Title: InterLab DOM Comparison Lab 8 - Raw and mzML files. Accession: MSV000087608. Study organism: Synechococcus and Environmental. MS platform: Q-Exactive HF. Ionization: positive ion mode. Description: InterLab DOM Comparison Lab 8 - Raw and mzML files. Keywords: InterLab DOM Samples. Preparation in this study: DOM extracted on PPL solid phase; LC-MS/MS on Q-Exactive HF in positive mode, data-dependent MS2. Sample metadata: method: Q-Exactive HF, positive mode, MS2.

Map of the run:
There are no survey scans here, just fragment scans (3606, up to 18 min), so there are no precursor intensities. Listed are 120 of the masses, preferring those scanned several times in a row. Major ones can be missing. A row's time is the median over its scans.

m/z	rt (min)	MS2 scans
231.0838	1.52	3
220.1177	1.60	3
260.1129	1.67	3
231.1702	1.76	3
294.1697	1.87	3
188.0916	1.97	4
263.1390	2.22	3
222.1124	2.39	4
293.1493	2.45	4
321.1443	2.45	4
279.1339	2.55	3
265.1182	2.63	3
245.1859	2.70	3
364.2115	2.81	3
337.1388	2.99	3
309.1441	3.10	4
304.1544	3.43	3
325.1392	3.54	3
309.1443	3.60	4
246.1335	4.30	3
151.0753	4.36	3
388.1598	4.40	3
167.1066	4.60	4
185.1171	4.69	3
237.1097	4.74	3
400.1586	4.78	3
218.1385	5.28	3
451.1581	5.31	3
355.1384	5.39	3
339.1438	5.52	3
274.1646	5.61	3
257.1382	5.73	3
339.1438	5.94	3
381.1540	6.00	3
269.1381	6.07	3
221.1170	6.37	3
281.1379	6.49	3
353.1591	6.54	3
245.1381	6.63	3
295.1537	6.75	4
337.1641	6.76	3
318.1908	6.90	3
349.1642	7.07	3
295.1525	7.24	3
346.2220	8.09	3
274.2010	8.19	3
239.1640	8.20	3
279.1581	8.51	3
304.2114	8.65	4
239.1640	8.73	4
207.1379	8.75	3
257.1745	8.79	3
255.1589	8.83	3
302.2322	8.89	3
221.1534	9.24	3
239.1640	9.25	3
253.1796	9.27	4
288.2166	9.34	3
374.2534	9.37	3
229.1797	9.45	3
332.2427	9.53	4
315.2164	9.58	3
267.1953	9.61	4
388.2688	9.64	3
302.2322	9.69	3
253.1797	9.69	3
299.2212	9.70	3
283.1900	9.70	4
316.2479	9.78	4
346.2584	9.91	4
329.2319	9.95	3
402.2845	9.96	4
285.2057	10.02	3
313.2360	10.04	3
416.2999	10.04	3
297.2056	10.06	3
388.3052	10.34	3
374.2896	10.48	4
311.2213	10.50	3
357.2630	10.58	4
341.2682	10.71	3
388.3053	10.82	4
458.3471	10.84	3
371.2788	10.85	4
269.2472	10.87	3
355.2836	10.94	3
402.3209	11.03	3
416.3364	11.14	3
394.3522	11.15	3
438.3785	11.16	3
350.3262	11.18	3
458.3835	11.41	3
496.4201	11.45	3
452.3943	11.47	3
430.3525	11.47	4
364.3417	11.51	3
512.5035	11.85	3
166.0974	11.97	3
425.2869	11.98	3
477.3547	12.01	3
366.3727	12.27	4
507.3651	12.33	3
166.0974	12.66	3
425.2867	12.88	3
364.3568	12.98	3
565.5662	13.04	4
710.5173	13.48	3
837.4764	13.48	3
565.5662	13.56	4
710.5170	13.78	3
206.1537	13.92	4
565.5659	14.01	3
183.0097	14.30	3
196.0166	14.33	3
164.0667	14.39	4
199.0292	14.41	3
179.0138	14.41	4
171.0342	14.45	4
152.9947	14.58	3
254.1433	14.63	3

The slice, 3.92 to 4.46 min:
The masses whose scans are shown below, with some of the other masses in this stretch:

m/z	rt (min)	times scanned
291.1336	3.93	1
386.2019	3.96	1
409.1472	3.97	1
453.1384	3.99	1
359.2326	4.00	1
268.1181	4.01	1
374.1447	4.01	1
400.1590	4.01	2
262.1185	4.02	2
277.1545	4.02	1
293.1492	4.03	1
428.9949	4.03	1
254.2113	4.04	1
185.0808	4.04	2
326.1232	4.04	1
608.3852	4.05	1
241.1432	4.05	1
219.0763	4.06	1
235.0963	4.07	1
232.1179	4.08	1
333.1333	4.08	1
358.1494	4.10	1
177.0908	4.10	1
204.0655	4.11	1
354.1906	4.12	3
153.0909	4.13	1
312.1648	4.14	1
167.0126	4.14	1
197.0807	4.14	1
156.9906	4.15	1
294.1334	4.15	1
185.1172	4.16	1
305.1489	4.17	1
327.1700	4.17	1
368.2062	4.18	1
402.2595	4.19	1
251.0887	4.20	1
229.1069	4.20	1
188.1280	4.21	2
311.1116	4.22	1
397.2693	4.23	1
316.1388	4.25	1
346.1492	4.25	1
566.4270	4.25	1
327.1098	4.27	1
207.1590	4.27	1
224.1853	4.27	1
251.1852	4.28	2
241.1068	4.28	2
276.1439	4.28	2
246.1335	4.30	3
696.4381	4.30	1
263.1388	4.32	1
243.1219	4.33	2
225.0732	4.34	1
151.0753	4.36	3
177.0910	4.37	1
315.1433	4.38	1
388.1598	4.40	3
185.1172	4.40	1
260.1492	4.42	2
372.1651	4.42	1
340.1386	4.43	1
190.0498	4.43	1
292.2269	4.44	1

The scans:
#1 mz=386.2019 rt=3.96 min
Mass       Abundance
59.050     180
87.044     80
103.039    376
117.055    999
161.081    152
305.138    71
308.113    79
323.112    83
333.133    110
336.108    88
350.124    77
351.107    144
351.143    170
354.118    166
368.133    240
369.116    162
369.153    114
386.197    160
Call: Tentatively COC(=O)COCCOCCOCCOCCOCCOCC(=O)O or a related isomer (C15H28O10, [M+NH4]+). Class: Carboxylic acids and derivatives.
Peaks:
m/z 161.081 C7H13O4+
m/z 117.055 C5H9O3+
m/z 103.039 C4H7O3+
m/z 87.044 C4H7O2+
m/z 59.050 C3H7O+
Structure candidates for C15H28O10 [M+NH4]+, most likely first:
0.27 COC(=O)COCCOCCOCCOCCOCCOCC(=O)O
0.73 something else

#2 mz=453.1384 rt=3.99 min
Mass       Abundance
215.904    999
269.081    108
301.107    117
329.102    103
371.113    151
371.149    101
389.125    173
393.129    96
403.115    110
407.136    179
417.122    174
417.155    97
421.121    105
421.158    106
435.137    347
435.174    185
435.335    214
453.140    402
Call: Tentative composition C21H25O11+.

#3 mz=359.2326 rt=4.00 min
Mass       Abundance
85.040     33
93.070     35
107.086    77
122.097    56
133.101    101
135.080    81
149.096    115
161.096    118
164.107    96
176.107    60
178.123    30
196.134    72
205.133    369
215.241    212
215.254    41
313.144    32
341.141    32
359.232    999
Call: Ion formula C21H31N2O3+; adduct and structure open. A better scan would help confirm this.
Peaks:
m/z 359.232 C21H31N2O3+ (precursor)
m/z 205.133 C12H17N2O+
m/z 196.134 C11H18NO2+
m/z 178.123 C11H16NO+
m/z 176.107 C11H14NO+
m/z 164.107 C10H14NO+
m/z 161.096 C11H13O+
m/z 149.096 C10H13O+
m/z 135.080 C9H11O+
m/z 133.101 C10H13+
m/z 122.097 C8H12N+
m/z 107.086 C8H11+
m/z 93.070 C7H9+
m/z 85.040 C3H5N2O+

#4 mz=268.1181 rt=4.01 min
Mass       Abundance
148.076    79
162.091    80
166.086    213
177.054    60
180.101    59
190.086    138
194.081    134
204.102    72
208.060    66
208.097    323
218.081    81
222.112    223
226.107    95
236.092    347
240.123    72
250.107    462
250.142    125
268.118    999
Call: Ion formula C13H18NO5+; adduct and structure open.
Peaks:
m/z 268.118 C13H18NO5+ (precursor)
m/z 240.123 C12H18NO4+ loss of CO
m/z 236.092 C12H14NO4+ loss of CH4O
m/z 226.107 C11H16NO4+ loss of C2H2O
m/z 222.112 C12H16NO3+ loss of CH2O2
m/z 218.081 C12H12NO3+
m/z 208.097 C11H14NO3+ loss of C2H4O2
m/z 204.102 C12H14NO2+ loss of CH2O2 + H2O
m/z 194.081 C10H12NO3+ loss of C3H6O2
m/z 190.086 C11H12NO2+ loss of C2H6O3
m/z 177.054 C10H9O3+ loss of C3H9NO2
m/z 166.086 C9H12NO2+
m/z 162.091 C10H12NO+
m/z 148.076 C9H10NO+

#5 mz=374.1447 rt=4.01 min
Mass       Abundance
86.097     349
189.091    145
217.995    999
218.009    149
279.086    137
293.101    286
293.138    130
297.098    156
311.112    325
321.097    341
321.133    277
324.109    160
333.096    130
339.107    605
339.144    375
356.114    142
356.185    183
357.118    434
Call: Tentative composition C16H24NO9+.

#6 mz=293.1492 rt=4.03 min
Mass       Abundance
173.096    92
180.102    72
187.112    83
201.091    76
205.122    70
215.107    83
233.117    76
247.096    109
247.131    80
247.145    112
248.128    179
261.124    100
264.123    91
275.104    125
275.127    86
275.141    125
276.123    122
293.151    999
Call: C15H21N2O4+; most likely C15H20N2O4 as [M+H]+. No structure assigned.
Peaks:
m/z 293.151 C15H21N2O4+ (precursor)
m/z 276.123 C15H18NO4+ loss of NH3
m/z 264.123 C14H18NO4+ loss of CH3N
m/z 261.124 C14H17N2O3+ loss of CH4O
m/z 248.128 C14H18NO3+ loss of CH3NO
m/z 247.145 C14H19N2O2+ loss of CH2O2
m/z 247.096 C14H15O4+ loss of CH6N2
m/z 233.117 C14H17O3+ loss of CH4N2O
m/z 215.107 C14H15O2+ loss of CH6N2O2
m/z 205.122 C13H17O2+ loss of C2H4N2O2
m/z 201.091 C13H13O2+ loss of C2H8N2O2
m/z 187.112 C13H15O+
m/z 180.102 C10H14NO2+
m/z 173.096 C12H13O+

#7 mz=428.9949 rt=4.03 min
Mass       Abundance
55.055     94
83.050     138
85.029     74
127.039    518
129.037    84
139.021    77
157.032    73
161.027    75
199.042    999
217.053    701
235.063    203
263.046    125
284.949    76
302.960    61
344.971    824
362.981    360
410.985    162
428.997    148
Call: Precursor loses H2O to 410.985. Small ions: 127.039 C6H7O3+, 85.029 C4H5O2+, 83.050 C5H7O+. No confident formula. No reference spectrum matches.

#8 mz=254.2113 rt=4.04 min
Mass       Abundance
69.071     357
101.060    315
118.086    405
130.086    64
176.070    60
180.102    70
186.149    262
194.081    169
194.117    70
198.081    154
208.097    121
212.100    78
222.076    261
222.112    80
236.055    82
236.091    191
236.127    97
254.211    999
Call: Ion formula C15H28NO2+; adduct and structure open.

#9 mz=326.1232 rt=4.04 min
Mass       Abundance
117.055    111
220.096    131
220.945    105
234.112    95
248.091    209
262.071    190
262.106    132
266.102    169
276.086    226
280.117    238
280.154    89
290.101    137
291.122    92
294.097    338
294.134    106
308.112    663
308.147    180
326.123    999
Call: Ion formula C15H20NO7+; adduct and structure open.

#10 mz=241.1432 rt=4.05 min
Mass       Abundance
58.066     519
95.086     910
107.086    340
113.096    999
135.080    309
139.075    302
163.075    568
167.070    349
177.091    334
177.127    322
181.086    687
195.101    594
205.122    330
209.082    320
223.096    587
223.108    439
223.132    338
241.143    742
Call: C13H21O4+; most likely C13H20O4 as [M+H]+. No structure assigned.
Peaks:
m/z 241.143 C13H21O4+ (precursor)
m/z 223.132 C13H19O3+ loss of H2O
m/z 205.122 C13H17O2+ loss of 2 H2O
m/z 195.101 C11H15O3+ loss of C2H6O
m/z 181.086 C10H13O3+ loss of C3H8O
m/z 177.127 C12H17O+ loss of CH2O2 + H2O
m/z 177.091 C11H13O2+
m/z 167.070 C9H11O3+ loss of C4H10O
m/z 163.075 C10H11O2+
m/z 139.075 C8H11O2+
m/z 135.080 C9H11O+
m/z 113.096 C7H13O+
m/z 107.086 C8H11+
m/z 95.086 C7H11+

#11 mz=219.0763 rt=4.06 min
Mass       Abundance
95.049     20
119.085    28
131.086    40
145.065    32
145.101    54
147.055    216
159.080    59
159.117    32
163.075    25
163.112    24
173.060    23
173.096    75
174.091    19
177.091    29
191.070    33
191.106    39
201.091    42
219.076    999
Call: C11H11N2O3+; most likely C11H10N2O3 as [M+H]+. No structure assigned.

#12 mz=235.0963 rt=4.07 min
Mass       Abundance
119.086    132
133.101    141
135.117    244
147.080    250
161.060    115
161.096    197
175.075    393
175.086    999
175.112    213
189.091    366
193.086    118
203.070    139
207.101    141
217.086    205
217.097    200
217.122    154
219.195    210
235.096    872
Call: Ion formula C13H15O4+; adduct and structure open.
Peaks:
m/z 235.096 C13H15O4+ (precursor)
m/z 217.086 C13H13O3+ loss of H2O
m/z 207.101 C12H15O3+ loss of CO
m/z 203.070 C12H11O3+ loss of CH4O
m/z 193.086 C11H13O3+ loss of C2H2O
m/z 189.091 C12H13O2+ loss of CH2O2
m/z 175.075 C11H11O2+ loss of C2H4O2
m/z 161.096 C11H13O+ loss of C2H2O3
m/z 161.060 C10H9O2+ loss of C3H6O2
m/z 147.080 C10H11O+ loss of C3H4O3
m/z 135.117 C10H15+ loss of C3O4
m/z 133.101 C10H13+
m/z 119.086 C9H11+

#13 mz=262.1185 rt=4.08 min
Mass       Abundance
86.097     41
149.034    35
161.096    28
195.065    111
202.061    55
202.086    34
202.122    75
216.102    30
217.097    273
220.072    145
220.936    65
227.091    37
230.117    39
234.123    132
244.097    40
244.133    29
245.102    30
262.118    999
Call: [M+H]+ of C13H15N3O3; probably Imazapyr, CC(C)C1(C)NC(c2ncccc2C(=O)O)=NC1=O or a near isomer.
Peaks:
m/z 262.118 C13H16N3O3+ (precursor)
m/z 234.123 C12H16N3O2+ loss of CO
m/z 220.072 C10H10N3O3+ loss of C3H6
m/z 217.097 C12H13N2O2+ loss of CH3NO
m/z 202.086 C12H12NO2+ loss of CH4N2O
m/z 202.061 C10H8N3O2+ loss of C3H8O
m/z 161.096 C11H13O+
m/z 149.034 C7H5N2O2+
m/z 86.097 C5H12N+
Structure candidates for C13H15N3O3 [M+H]+, most likely first:
0.30 Imazapyr, CC(C)C1(C)NC(c2ncccc2C(=O)O)=NC1=O
0.70 something else

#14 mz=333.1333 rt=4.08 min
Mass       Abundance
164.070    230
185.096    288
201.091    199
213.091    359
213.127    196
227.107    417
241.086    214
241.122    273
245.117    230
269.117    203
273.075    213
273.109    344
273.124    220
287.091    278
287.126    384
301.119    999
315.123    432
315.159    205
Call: C18H21O6+; most likely C18H20O6 as [M+H]+. No structure assigned.
Peaks:
m/z 315.123 C18H19O5+ loss of H2O
m/z 269.117 C17H17O3+ loss of CH2O2 + H2O
m/z 245.117 C15H17O3+ loss of C3H4O3
m/z 241.122 C16H17O2+ loss of C2H4O4
m/z 241.086 C15H13O3+ loss of C3H8O3
m/z 227.107 C15H15O2+
m/z 213.127 C15H17O+
m/z 213.091 C14H13O2+
m/z 201.091 C13H13O2+
m/z 185.096 C13H13O+

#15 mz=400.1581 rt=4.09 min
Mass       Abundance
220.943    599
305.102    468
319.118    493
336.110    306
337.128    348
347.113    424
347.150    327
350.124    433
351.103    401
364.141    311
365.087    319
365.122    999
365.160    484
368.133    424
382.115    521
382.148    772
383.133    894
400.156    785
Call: Precursor loses NH3 to 383.133, H2O to 382.148, CH4O to 368.133, H2O + NH3 to 365.122. No confident formula. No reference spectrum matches.

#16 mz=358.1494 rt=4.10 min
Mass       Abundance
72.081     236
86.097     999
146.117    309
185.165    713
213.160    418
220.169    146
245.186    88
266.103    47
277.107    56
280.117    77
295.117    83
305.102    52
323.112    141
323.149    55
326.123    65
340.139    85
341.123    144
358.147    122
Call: Ion formula C16H24NO8+; adduct and structure open. A better scan would help confirm this.
Peaks:
m/z 358.147 C16H24NO8+ (precursor)
m/z 341.123 C16H21O8+ loss of NH3
m/z 340.139 C16H22NO7+ loss of H2O
m/z 323.112 C16H19O7+ loss of H2O + NH3
m/z 305.102 C16H17O6+ loss of 2 H2O + NH3
m/z 277.107 C15H17O5+
m/z 266.103 C13H16NO5+ loss of C3H8O3

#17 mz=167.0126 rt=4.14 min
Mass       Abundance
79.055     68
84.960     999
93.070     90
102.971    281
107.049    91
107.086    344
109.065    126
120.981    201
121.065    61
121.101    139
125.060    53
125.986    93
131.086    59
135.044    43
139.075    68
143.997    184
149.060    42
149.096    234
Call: Reads as inorganic or metal-containing ion. A better scan would help confirm this.

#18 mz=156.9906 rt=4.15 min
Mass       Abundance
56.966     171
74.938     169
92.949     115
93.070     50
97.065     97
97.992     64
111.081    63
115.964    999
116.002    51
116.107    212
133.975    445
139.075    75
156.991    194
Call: Reads as inorganic or metal-containing ion.

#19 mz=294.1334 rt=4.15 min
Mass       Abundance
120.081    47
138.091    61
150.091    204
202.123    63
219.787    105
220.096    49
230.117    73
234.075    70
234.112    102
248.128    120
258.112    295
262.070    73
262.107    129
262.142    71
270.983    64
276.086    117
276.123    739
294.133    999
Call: C15H20NO5+; most likely C15H19NO5 as [M+H]+. No structure assigned.
Peaks:
m/z 294.133 C15H20NO5+ (precursor)
m/z 276.123 C15H18NO4+ loss of H2O
m/z 258.112 C15H16NO3+ loss of 2 H2O
m/z 220.096 C12H14NO3+ loss of C3H6O2
m/z 202.123 C13H16NO+ loss of C2H4O4
m/z 150.091 C9H12NO+
m/z 138.091 C8H12NO+
m/z 120.081 C8H10N+

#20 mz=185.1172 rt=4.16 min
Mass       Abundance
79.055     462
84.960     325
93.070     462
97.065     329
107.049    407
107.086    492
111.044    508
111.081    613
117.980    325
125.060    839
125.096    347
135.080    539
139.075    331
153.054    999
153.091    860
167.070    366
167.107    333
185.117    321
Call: Ion formula C10H17O3+; adduct and structure open.
Peaks:
m/z 185.117 C10H17O3+ (precursor)
m/z 167.107 C10H15O2+ loss of H2O
m/z 153.091 C9H13O2+ loss of CH4O
m/z 139.075 C8H11O2+ loss of C2H6O
m/z 135.080 C9H11O+
m/z 125.096 C8H13O+ loss of C2H4O2
m/z 125.060 C7H9O2+ loss of C3H8O
m/z 111.081 C7H11O+ loss of C3H6O2
m/z 111.044 C6H7O2+ loss of C4H10O
m/z 107.086 C8H11+ loss of C2H6O3
m/z 107.049 C7H7O+
m/z 97.065 C6H9O+ loss of C4H8O2
m/z 93.070 C7H9+ loss of C3H8O3
m/z 79.055 C6H7+

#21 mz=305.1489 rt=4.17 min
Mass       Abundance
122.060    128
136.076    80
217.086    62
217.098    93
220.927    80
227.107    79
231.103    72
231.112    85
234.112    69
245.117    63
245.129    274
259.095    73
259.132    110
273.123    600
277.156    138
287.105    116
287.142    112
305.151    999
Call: C16H21N2O4+; most likely C16H20N2O4 as [M+H]+. No structure assigned.
Peaks:
m/z 305.151 C16H21N2O4+ (precursor)
m/z 277.156 C15H21N2O3+ loss of CO
m/z 273.123 C15H17N2O3+ loss of CH4O
m/z 245.129 C14H17N2O2+ loss of C2H4O2
m/z 245.117 C15H17O3+ loss of CH4N2O
m/z 234.112 C13H16NO3+ loss of C3H5NO
m/z 227.107 C15H15O2+ loss of CH6N2O2
m/z 217.098 C12H13N2O2+ loss of C4H8O2
m/z 217.086 C13H13O3+ loss of C3H8N2O
m/z 136.076 C8H10NO+
m/z 122.060 C7H8NO+

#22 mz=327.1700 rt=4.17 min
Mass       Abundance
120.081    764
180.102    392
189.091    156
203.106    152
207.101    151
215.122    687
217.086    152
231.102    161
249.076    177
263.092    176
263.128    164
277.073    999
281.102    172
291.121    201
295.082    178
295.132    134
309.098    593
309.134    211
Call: Small ions: 120.081 C8H10N+. Commonly read as 120.081 (phenylalanine immonium), though other structures fit. No confident formula. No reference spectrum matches.

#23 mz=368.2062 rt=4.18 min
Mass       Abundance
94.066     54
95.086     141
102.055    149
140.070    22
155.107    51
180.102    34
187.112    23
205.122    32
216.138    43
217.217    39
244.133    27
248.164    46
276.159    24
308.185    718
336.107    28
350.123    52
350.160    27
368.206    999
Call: C19H30NO6+; most likely C19H29NO6 as [M+H]+. No structure assigned.

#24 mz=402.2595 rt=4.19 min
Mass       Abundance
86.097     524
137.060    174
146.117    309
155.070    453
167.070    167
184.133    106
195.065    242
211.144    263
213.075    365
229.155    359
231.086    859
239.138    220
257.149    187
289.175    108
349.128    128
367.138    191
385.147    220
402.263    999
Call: Tentative composition C19H36N3O6+.
Peaks:
m/z 402.263 C19H36N3O6+ (precursor)
m/z 289.175 C13H25N2O5+
m/z 257.149 C12H21N2O4+
m/z 231.086 C10H15O6+
m/z 229.155 C11H21N2O3+
m/z 213.075 C10H13O5+
m/z 211.144 C11H19N2O2+
m/z 195.065 C10H11O4+
m/z 184.133 C10H18NO2+
m/z 167.070 C9H11O3+
m/z 155.070 C8H11O3+
m/z 146.117 C7H16NO2+
m/z 137.060 C8H9O2+
m/z 86.097 C5H12N+

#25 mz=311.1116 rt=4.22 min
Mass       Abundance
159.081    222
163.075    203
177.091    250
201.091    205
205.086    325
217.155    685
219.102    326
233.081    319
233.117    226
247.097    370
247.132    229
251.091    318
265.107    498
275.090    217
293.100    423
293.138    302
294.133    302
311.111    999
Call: Precursor loses 2 H2O to 275.090, CH2O2 to 265.107, C2H4O2 to 251.091, CH2O2 + H2O to 247.097. No confident formula. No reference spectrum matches.

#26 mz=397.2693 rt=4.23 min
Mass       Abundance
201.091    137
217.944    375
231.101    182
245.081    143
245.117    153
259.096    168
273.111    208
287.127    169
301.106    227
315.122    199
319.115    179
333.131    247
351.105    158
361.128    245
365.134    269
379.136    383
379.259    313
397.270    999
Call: Precursor loses H2O to 379.259. No confident formula. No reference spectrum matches.

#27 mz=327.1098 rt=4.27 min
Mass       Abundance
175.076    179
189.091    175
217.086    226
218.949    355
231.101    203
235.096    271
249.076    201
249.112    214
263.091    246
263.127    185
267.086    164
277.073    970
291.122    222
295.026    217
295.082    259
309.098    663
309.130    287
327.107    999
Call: No confident formula. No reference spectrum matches.

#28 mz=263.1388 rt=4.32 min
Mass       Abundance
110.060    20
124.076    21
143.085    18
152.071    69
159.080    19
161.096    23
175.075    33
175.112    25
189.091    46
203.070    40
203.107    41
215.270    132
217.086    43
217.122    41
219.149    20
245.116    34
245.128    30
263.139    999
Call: Ion formula C14H19N2O3+; adduct and structure open.
Peaks:
m/z 263.139 C14H19N2O3+ (precursor)
m/z 219.149 C13H19N2O+ loss of CO2
m/z 217.086 C13H13O3+ loss of CH6N2
m/z 203.107 C13H15O2+ loss of CH4N2O
m/z 203.070 C12H11O3+ loss of C2H8N2
m/z 189.091 C12H13O2+ loss of C2H6N2O
m/z 175.112 C12H15O+ loss of C2H4N2O2
m/z 175.075 C11H11O2+ loss of C3H8N2O
m/z 161.096 C11H13O+
m/z 159.080 C11H11O+
m/z 152.071 C8H10NO2+
m/z 143.085 C11H11+
m/z 124.076 C7H10NO+
m/z 110.060 C6H8NO+

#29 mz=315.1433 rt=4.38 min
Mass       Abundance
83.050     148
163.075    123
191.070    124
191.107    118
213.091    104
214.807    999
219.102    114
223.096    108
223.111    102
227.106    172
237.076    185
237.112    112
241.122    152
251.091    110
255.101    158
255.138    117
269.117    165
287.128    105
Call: Tentative composition C15H23O7+. Another ion of the same compound would help confirm this.

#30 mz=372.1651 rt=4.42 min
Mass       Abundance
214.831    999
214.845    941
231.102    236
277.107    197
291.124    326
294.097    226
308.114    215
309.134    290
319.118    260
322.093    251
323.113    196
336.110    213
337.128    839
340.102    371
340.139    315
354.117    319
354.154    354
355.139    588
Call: Tentative composition C17H26NO8+.
Peaks:
m/z 355.139 C17H23O8+ loss of NH3
m/z 340.139 C16H22NO7+ loss of CH4O
m/z 337.128 C17H21O7+ loss of H2O + NH3
m/z 323.113 C16H19O7+
m/z 319.118 C17H19O6+ loss of 2 H2O + NH3
m/z 309.134 C16H21O6+ loss of CH5NO2
m/z 308.114 C15H18NO6+
m/z 294.097 C14H16NO6+
m/z 291.124 C16H19O5+
m/z 277.107 C15H17O5+
m/z 231.102 C14H15O3+

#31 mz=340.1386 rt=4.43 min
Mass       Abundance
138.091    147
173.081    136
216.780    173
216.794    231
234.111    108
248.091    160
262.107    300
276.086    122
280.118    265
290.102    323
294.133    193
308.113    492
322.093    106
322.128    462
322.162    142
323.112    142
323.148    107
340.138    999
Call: C16H22NO7+; most likely C16H21NO7 as [M+H]+. No structure assigned.

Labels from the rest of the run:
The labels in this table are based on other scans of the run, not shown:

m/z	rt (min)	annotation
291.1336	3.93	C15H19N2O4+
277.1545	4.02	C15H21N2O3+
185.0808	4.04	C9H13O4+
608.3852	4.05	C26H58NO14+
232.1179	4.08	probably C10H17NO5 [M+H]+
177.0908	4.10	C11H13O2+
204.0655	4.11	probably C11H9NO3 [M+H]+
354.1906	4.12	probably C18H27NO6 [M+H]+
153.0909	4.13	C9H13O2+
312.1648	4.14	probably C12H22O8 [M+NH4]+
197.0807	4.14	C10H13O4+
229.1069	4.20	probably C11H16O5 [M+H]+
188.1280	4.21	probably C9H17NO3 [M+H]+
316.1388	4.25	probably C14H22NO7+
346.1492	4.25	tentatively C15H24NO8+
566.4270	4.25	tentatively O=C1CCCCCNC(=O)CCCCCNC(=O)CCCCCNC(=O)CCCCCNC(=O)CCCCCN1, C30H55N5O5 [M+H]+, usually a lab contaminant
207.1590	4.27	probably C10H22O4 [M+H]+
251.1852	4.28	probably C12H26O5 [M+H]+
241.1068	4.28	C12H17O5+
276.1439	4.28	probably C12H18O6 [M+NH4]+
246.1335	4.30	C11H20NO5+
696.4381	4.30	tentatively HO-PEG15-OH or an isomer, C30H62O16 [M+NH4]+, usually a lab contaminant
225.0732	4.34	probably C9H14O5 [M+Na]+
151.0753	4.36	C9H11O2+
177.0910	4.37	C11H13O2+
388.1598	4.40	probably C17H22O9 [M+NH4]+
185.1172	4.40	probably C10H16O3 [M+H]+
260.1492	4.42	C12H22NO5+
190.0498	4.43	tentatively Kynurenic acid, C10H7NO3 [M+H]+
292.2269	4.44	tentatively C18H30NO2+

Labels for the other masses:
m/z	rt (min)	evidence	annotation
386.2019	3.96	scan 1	tentatively COC(=O)COCCOCCOCCOCCOCCOCC(=O)O or an isomer, C15H28O10 [M+NH4]+, usually a lab contaminant
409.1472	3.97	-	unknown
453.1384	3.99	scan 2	tentatively C21H25O11+
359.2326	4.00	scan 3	probably C21H31N2O3+
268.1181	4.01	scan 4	C13H18NO5+
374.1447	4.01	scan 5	tentatively C16H24NO9+
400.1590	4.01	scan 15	unknown
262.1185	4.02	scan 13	likely Imazapyr or an isomer, C13H15N3O3 [M+H]+
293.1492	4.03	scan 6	probably C15H20N2O4 [M+H]+
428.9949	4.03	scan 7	unknown
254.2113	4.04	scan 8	probably C15H28NO2+
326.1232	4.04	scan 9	probably C15H20NO7+
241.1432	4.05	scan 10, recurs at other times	probably C13H20O4 [M+H]+ (perhaps background, or a peak's tail)
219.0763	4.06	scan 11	probably C11H10N2O3 [M+H]+
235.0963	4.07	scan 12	C13H15O4+
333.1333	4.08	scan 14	probably C18H20O6 [M+H]+
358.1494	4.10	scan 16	probably C16H24NO8+
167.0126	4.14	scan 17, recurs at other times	probably an inorganic or metal-containing ion (perhaps background, or a peak's tail)
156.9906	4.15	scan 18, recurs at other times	probably an inorganic or metal-containing ion (perhaps background, or a peak's tail)
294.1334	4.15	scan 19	probably C15H19NO5 [M+H]+
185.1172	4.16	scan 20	C10H17O3+
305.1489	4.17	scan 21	probably C16H20N2O4 [M+H]+
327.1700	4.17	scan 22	unknown
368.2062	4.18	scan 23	probably C19H29NO6 [M+H]+
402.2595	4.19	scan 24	tentatively C19H36N3O6+
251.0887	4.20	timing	probably [M+Na]+ of the molecule that gives 229.1069 (C11H16O5)
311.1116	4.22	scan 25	unknown
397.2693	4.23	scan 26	unknown
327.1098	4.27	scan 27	unknown
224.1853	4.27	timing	probably [M+NH4]+ of the molecule that gives 207.1590 (C10H22O4)
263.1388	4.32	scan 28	C14H19N2O3+
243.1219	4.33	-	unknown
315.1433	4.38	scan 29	tentatively C15H23O7+
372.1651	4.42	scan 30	tentatively C17H26NO8+
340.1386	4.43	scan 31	probably C16H21NO7 [M+H]+

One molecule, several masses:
- At 4.20 min, 2 masses probably come from one molecule, C11H16O5: 229.1069 [M+H]+ and 251.0887 [M+Na]+.
- At 4.27 min, 2 masses probably come from one molecule, C10H22O4: 207.1590 [M+H]+ and 224.1853 [M+NH4]+.